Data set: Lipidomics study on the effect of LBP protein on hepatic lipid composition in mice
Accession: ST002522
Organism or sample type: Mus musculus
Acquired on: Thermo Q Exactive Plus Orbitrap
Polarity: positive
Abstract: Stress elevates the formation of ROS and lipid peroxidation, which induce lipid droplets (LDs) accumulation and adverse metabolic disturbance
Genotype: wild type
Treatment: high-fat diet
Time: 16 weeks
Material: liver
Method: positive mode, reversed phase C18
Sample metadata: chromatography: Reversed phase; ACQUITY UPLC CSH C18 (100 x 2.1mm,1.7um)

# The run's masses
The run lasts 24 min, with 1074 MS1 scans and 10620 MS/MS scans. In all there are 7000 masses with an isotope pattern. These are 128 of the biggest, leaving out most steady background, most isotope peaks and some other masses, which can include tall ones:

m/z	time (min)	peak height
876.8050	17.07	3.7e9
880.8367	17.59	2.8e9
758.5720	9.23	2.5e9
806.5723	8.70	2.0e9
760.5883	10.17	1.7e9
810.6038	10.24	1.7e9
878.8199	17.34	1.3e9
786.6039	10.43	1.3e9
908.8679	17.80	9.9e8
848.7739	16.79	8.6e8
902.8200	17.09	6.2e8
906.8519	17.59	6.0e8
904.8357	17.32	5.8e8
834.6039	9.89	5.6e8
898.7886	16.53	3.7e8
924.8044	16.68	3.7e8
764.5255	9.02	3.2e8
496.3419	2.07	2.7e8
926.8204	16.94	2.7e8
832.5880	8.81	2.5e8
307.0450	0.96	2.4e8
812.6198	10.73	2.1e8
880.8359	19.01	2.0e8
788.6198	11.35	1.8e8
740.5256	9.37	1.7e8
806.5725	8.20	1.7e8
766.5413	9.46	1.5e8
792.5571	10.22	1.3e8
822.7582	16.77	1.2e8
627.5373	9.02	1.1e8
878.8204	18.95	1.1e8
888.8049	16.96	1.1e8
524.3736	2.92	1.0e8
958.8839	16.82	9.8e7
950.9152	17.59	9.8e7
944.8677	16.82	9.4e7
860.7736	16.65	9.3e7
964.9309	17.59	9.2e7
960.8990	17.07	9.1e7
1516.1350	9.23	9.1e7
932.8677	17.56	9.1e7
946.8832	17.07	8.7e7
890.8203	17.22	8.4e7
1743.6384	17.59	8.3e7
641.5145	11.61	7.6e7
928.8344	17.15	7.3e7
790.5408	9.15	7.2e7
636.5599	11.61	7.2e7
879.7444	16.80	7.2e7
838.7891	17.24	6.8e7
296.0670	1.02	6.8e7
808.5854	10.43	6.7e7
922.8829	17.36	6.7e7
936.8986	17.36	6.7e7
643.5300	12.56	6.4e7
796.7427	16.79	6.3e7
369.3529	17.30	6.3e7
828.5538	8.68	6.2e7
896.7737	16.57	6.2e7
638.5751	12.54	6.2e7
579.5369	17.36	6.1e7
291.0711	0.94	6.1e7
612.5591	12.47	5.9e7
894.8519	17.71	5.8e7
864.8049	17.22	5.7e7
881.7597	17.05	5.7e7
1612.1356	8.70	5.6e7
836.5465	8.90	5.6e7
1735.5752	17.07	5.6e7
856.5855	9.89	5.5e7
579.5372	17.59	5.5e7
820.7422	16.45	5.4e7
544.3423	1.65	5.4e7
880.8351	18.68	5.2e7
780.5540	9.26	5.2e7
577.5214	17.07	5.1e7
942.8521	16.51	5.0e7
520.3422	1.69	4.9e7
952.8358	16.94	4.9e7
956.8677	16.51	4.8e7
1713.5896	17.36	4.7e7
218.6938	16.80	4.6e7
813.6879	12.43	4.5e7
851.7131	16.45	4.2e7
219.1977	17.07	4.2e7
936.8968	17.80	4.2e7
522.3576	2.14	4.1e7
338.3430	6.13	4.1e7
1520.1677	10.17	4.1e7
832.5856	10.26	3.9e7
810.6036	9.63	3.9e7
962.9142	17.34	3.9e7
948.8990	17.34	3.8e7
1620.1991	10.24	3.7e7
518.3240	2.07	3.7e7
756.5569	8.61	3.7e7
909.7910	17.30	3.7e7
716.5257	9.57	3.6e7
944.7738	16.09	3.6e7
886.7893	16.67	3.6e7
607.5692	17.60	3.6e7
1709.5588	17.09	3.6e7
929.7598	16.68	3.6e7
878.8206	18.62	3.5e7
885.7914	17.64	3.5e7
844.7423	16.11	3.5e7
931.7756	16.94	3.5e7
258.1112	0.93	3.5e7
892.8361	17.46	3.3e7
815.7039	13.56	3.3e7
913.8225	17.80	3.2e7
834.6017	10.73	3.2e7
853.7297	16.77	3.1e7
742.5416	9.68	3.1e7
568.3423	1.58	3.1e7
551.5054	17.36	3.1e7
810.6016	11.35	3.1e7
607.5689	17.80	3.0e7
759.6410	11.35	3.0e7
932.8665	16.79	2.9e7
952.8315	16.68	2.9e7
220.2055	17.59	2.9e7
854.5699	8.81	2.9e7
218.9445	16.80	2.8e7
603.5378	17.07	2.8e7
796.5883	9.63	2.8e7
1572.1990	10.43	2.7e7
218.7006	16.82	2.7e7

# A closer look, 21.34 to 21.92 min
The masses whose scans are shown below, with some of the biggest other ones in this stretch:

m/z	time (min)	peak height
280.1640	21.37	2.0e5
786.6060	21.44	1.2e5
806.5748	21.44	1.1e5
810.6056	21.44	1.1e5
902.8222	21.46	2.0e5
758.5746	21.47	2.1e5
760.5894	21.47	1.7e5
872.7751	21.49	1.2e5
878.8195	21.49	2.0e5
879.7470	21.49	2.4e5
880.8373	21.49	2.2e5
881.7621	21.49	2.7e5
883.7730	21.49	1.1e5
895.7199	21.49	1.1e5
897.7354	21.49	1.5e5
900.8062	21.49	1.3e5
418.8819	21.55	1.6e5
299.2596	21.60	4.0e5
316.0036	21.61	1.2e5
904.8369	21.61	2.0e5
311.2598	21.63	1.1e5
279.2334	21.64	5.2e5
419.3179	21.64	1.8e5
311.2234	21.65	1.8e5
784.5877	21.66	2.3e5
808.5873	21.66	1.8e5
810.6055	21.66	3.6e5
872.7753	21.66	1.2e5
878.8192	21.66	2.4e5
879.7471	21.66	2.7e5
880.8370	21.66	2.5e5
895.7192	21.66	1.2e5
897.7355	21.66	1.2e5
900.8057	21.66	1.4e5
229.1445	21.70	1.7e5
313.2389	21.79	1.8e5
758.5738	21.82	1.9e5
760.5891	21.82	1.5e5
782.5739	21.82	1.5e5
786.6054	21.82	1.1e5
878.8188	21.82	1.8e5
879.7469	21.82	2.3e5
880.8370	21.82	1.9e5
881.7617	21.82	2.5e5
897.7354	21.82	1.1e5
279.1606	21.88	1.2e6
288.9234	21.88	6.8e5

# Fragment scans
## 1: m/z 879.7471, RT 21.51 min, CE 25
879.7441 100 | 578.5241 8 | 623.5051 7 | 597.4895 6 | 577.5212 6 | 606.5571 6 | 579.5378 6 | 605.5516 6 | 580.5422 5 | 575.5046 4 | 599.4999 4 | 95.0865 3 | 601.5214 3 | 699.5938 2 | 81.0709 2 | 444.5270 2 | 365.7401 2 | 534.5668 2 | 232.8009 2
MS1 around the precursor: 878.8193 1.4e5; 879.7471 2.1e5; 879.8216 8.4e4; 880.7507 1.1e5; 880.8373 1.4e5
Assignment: Ion formula C55H100NaO6+; adduct and structure open. Estimated probability 0.95. Likely class: Glycerolipids. This scan alone may not settle the call.
Assigned peaks:
879.7441: C55H100NaO6+ (precursor)
699.5938: C43H80NaO5+
623.5051: C39H68NaO4+
605.5516: C37H74NaO4+
601.5214: C37H70NaO4+
597.4895: C37H66NaO4+
577.5212: C35H70NaO4+
575.5046: C35H68NaO4+
95.0865: C7H11+
81.0709: C6H9+

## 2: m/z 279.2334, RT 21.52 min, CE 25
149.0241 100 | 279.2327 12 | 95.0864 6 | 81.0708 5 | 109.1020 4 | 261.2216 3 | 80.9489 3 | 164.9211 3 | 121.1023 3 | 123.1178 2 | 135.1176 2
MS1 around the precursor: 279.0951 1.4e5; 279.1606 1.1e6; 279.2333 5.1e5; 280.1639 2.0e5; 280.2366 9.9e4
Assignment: Ion formula C18H31O2+; adduct and structure open. Much of the strong signal is not assigned to this ion. The spectrum may be mixed.

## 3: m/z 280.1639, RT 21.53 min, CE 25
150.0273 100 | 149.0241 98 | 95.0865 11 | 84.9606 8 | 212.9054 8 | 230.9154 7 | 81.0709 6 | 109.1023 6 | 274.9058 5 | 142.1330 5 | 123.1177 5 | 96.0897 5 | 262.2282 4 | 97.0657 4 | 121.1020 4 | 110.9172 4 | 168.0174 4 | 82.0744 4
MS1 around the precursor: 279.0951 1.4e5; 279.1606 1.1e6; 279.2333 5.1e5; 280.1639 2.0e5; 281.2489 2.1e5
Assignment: Ion formula C16H23O4+; adduct and structure open. The selected precursor is its M+1 isotope peak. Estimated probability 0.98. The spectrum may be mixed.

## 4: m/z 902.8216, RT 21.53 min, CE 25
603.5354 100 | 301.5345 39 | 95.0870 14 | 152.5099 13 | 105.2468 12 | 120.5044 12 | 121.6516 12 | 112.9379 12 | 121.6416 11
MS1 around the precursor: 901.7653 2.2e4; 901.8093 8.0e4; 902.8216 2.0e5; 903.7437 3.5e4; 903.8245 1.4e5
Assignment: Ion formula C57H108NO6+; adduct and structure open.

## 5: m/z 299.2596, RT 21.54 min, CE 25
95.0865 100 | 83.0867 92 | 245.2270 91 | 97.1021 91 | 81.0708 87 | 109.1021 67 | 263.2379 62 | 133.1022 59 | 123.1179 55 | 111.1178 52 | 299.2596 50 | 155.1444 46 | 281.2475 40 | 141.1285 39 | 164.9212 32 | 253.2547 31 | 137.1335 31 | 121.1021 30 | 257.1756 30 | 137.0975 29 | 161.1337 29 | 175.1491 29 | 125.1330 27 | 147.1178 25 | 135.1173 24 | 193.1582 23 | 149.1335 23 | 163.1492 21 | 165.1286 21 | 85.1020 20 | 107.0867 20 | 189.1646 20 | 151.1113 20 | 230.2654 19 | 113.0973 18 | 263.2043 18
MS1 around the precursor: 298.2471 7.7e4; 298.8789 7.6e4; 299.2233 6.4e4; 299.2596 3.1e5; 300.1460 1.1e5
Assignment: Likely formula C18H34O3 ([M+H]+, ion C18H35O3+). Estimated probability 0.79.
Assigned peaks:
299.2596: C18H35O3+ (precursor)
253.2547: C17H33O+ (loss of CH2O2)
163.1492: C12H19+
161.1337: C12H17+
155.1444: C10H19O+
149.1335: C11H17+
147.1178: C11H15+
141.1285: C9H17O+
137.1335: C10H17+
137.0975: C9H13O+
135.1173: C10H15+
133.1022: C10H13+
125.1330: C9H17+
123.1179: C9H15+
121.1021: C9H13+
113.0973: C7H13O+
111.1178: C8H15+
109.1021: C8H13+
107.0867: C8H11+
97.1021: C7H13+
95.0865: C7H11+
85.1020: C6H13+
83.0867: C6H11+
81.0708: C6H9+
Ranked candidates for C18H34O3 [M+H]+:
FA 18:1+1O, CCCCCCCCC1OC1CCCCCCCC(=O)O 8%
10-Oxooctadecanoic acid, CCCCCCCCC(=O)CCCCCCCCC(=O)O 5%
12-Oxooctadecanoic acid, CCCCCCC(=O)CCCCCCCCCCC(=O)O 4%
something else 83%

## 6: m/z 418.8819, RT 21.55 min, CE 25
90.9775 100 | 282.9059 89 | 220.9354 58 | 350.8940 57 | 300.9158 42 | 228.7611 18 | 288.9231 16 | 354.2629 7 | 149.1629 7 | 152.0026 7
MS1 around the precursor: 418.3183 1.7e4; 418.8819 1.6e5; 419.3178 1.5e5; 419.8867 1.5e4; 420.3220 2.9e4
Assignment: Reads as inorganic or metal-containing ion. Estimated probability 0.80.

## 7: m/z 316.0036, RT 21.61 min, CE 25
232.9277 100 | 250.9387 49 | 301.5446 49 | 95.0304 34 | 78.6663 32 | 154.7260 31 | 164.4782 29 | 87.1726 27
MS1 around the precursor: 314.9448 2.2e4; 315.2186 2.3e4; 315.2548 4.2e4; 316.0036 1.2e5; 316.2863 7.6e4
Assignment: Reads as inorganic or metal-containing ion. This scan alone may not settle the call. Estimated probability 0.78. The spectrum may be mixed.

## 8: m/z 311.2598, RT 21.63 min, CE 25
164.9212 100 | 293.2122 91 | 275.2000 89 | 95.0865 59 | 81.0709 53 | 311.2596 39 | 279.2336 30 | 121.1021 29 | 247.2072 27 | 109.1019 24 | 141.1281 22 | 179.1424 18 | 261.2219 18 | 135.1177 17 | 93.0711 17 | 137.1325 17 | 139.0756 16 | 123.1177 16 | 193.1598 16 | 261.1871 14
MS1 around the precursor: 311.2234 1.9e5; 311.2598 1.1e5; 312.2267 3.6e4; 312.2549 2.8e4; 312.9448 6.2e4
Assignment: Tentative composition C19H35O3+. The call may need more than this one scan. The spectrum may be mixed.

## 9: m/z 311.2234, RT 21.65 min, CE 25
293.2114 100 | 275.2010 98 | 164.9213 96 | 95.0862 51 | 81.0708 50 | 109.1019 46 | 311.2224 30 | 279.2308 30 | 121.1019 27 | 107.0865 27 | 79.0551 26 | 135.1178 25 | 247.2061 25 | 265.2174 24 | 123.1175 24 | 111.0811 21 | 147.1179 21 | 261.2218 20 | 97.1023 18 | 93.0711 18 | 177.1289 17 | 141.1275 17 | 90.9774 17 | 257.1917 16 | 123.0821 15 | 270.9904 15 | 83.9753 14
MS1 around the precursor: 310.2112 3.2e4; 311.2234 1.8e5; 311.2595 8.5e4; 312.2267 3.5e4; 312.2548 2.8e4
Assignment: Ion formula C18H31O4+; adduct and structure open.

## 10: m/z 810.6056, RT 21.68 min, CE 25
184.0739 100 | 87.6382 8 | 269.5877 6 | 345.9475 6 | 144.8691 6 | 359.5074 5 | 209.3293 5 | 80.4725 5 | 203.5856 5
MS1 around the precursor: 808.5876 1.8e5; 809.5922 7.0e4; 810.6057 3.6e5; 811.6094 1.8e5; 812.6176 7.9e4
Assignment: Likely formula C46H84NO8P ([M+H]+, ion C46H85NO8P+). Estimated probability 0.90. Likely class: Glycerophospholipids.
Assigned peaks:
184.0739: C5H15NO4P+

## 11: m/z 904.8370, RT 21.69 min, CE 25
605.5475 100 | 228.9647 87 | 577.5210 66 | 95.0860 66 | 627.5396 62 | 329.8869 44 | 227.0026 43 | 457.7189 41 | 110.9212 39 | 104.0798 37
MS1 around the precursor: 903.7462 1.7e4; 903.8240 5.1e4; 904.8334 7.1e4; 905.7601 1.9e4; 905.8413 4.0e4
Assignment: Ion formula C57H110NO6+; adduct and structure open.

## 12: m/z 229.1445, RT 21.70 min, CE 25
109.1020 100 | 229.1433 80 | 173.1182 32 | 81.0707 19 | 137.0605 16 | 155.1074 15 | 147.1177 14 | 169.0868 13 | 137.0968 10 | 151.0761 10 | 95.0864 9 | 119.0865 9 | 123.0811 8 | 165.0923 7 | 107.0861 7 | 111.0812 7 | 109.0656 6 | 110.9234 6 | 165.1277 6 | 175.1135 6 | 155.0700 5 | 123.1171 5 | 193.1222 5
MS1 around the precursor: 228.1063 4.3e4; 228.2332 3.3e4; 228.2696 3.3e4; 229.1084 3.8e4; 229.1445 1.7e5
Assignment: Candidate ion formulas, none certain: C12H21O4+ 0.84. The first would be C12H20O4 as [M+H]+. If C12H21O4+: fragment formulas: 175.1135 C12H15O+, 173.1182 C9H17O3+, 169.0868 C9H13O3+, 165.0923 C10H13O2+, 155.1074 C9H15O2+, 151.0761 C9H11O2+, 147.1177 C11H15+, 137.0968 C9H13O+, 123.1171 C9H15+, 123.0811 C8H11O+, 119.0865 C9H11+, 111.0812 C7H11O+, 109.1020 C8H13+, 109.0656 C7H9O+, 107.0861 C8H11+, 95.0864 C7H11+, 81.0707 C6H9+.

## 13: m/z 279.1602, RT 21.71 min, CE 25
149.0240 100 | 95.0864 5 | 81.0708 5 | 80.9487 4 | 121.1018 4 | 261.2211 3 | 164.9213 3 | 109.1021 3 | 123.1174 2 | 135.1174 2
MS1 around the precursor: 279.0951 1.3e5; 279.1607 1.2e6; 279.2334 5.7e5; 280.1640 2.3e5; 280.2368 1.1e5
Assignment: Likely formula C16H22O4 ([M+H]+, ion C16H23O4+). Estimated probability 0.97. Likely class: Benzene and substituted derivatives.
Assigned peaks:
149.0240: C8H5O3+
95.0864: C7H11+
81.0708: C6H9+

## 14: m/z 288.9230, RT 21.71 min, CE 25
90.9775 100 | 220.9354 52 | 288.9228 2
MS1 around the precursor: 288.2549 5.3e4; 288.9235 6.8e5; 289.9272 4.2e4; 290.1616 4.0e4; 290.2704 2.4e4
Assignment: Reads as inorganic or metal-containing ion. Estimated probability 0.80.

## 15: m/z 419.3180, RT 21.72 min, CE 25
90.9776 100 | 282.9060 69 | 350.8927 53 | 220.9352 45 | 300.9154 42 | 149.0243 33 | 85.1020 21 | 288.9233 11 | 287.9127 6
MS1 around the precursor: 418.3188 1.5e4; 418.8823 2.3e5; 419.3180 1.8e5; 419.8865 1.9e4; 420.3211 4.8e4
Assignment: Ion formula C26H43O4+; adduct and structure open. Much of the strong signal is not assigned to this ion. The spectrum may be mixed.

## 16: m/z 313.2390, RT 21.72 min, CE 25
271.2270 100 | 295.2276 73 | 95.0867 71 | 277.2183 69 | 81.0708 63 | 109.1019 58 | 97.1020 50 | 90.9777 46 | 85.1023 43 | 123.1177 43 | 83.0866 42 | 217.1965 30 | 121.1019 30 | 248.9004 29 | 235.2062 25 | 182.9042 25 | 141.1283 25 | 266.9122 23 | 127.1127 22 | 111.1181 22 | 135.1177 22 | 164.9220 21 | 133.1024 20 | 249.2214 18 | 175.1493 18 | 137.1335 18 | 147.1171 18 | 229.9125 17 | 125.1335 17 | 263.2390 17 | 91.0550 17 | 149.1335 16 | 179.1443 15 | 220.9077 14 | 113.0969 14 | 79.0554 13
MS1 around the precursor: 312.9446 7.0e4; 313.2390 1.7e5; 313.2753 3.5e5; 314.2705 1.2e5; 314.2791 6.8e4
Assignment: Ion formula C18H33O4+; adduct and structure open. Estimated probability 0.97. The spectrum may be mixed.
Assigned peaks:
277.2183: C18H29O2+ (loss of 2 H2O)
217.1965: C16H25+
179.1443: C12H19O+
149.1335: C11H17+
147.1171: C11H15+
141.1283: C9H17O+
137.1335: C10H17+
135.1177: C10H15+
133.1024: C10H13+
127.1127: C8H15O+
125.1335: C9H17+
123.1177: C9H15+
121.1019: C9H13+
113.0969: C7H13O+
111.1181: C8H15+
109.1019: C8H13+
97.1020: C7H13+
95.0867: C7H11+
91.0550: C7H7+
85.1023: C6H13+
83.0866: C6H11+
81.0708: C6H9+
79.0554: C6H7+

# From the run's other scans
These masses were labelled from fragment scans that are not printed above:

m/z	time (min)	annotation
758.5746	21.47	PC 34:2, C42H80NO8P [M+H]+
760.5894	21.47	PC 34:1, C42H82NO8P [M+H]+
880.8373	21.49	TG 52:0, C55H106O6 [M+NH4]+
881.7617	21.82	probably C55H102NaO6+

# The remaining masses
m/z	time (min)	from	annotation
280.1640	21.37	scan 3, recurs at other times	perhaps an isotope peak of C16H23O4+ (perhaps background, or a peak's tail)
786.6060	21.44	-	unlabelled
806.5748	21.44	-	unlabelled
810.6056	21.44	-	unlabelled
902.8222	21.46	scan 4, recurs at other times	probably C57H108NO6+ (perhaps background, or a peak's tail)
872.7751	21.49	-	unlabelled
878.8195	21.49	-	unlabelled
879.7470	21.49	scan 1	probably C55H100NaO6+
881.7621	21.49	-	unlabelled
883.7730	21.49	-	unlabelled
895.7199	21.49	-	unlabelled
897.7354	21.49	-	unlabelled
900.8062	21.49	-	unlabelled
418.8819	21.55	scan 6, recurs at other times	probably an inorganic or metal-containing ion (perhaps background, or a peak's tail)
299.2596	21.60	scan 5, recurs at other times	probably C18H34O3 [M+H]+ (perhaps background, or a peak's tail)
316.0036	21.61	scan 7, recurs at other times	probably an inorganic or metal-containing ion (perhaps background, or a peak's tail)
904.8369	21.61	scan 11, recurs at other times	probably C57H110NO6+ (perhaps background, or a peak's tail)
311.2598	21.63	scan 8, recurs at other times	tentatively C19H35O3+ (the spectrum may be mixed) (perhaps background, or a peak's tail)
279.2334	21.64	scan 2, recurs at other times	probably C18H31O2+ (the spectrum may be mixed) (perhaps background, or a peak's tail)
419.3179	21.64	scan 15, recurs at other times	probably C26H43O4+ (the spectrum may be mixed) (perhaps background, or a peak's tail)
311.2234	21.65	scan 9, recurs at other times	probably C18H31O4+ (perhaps background, or a peak's tail)
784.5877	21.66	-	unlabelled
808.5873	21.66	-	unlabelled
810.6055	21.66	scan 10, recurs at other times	probably C46H84NO8P [M+H]+ (perhaps background, or a peak's tail)
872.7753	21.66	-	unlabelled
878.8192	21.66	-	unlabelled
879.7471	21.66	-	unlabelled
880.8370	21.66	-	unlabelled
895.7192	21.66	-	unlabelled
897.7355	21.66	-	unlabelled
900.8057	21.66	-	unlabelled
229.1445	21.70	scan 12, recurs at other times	unlabelled (perhaps background, or a peak's tail)
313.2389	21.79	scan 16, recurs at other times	C18H33O4+ (the spectrum may be mixed) (perhaps background, or a peak's tail)
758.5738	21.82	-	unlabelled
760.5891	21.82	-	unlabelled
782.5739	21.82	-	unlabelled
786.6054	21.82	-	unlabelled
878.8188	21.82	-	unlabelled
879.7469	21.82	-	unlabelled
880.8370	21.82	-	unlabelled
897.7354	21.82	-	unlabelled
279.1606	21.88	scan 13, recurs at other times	probably C16H22O4 [M+H]+ (perhaps background, or a peak's tail)
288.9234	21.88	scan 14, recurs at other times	probably an inorganic or metal-containing ion (perhaps background, or a peak's tail)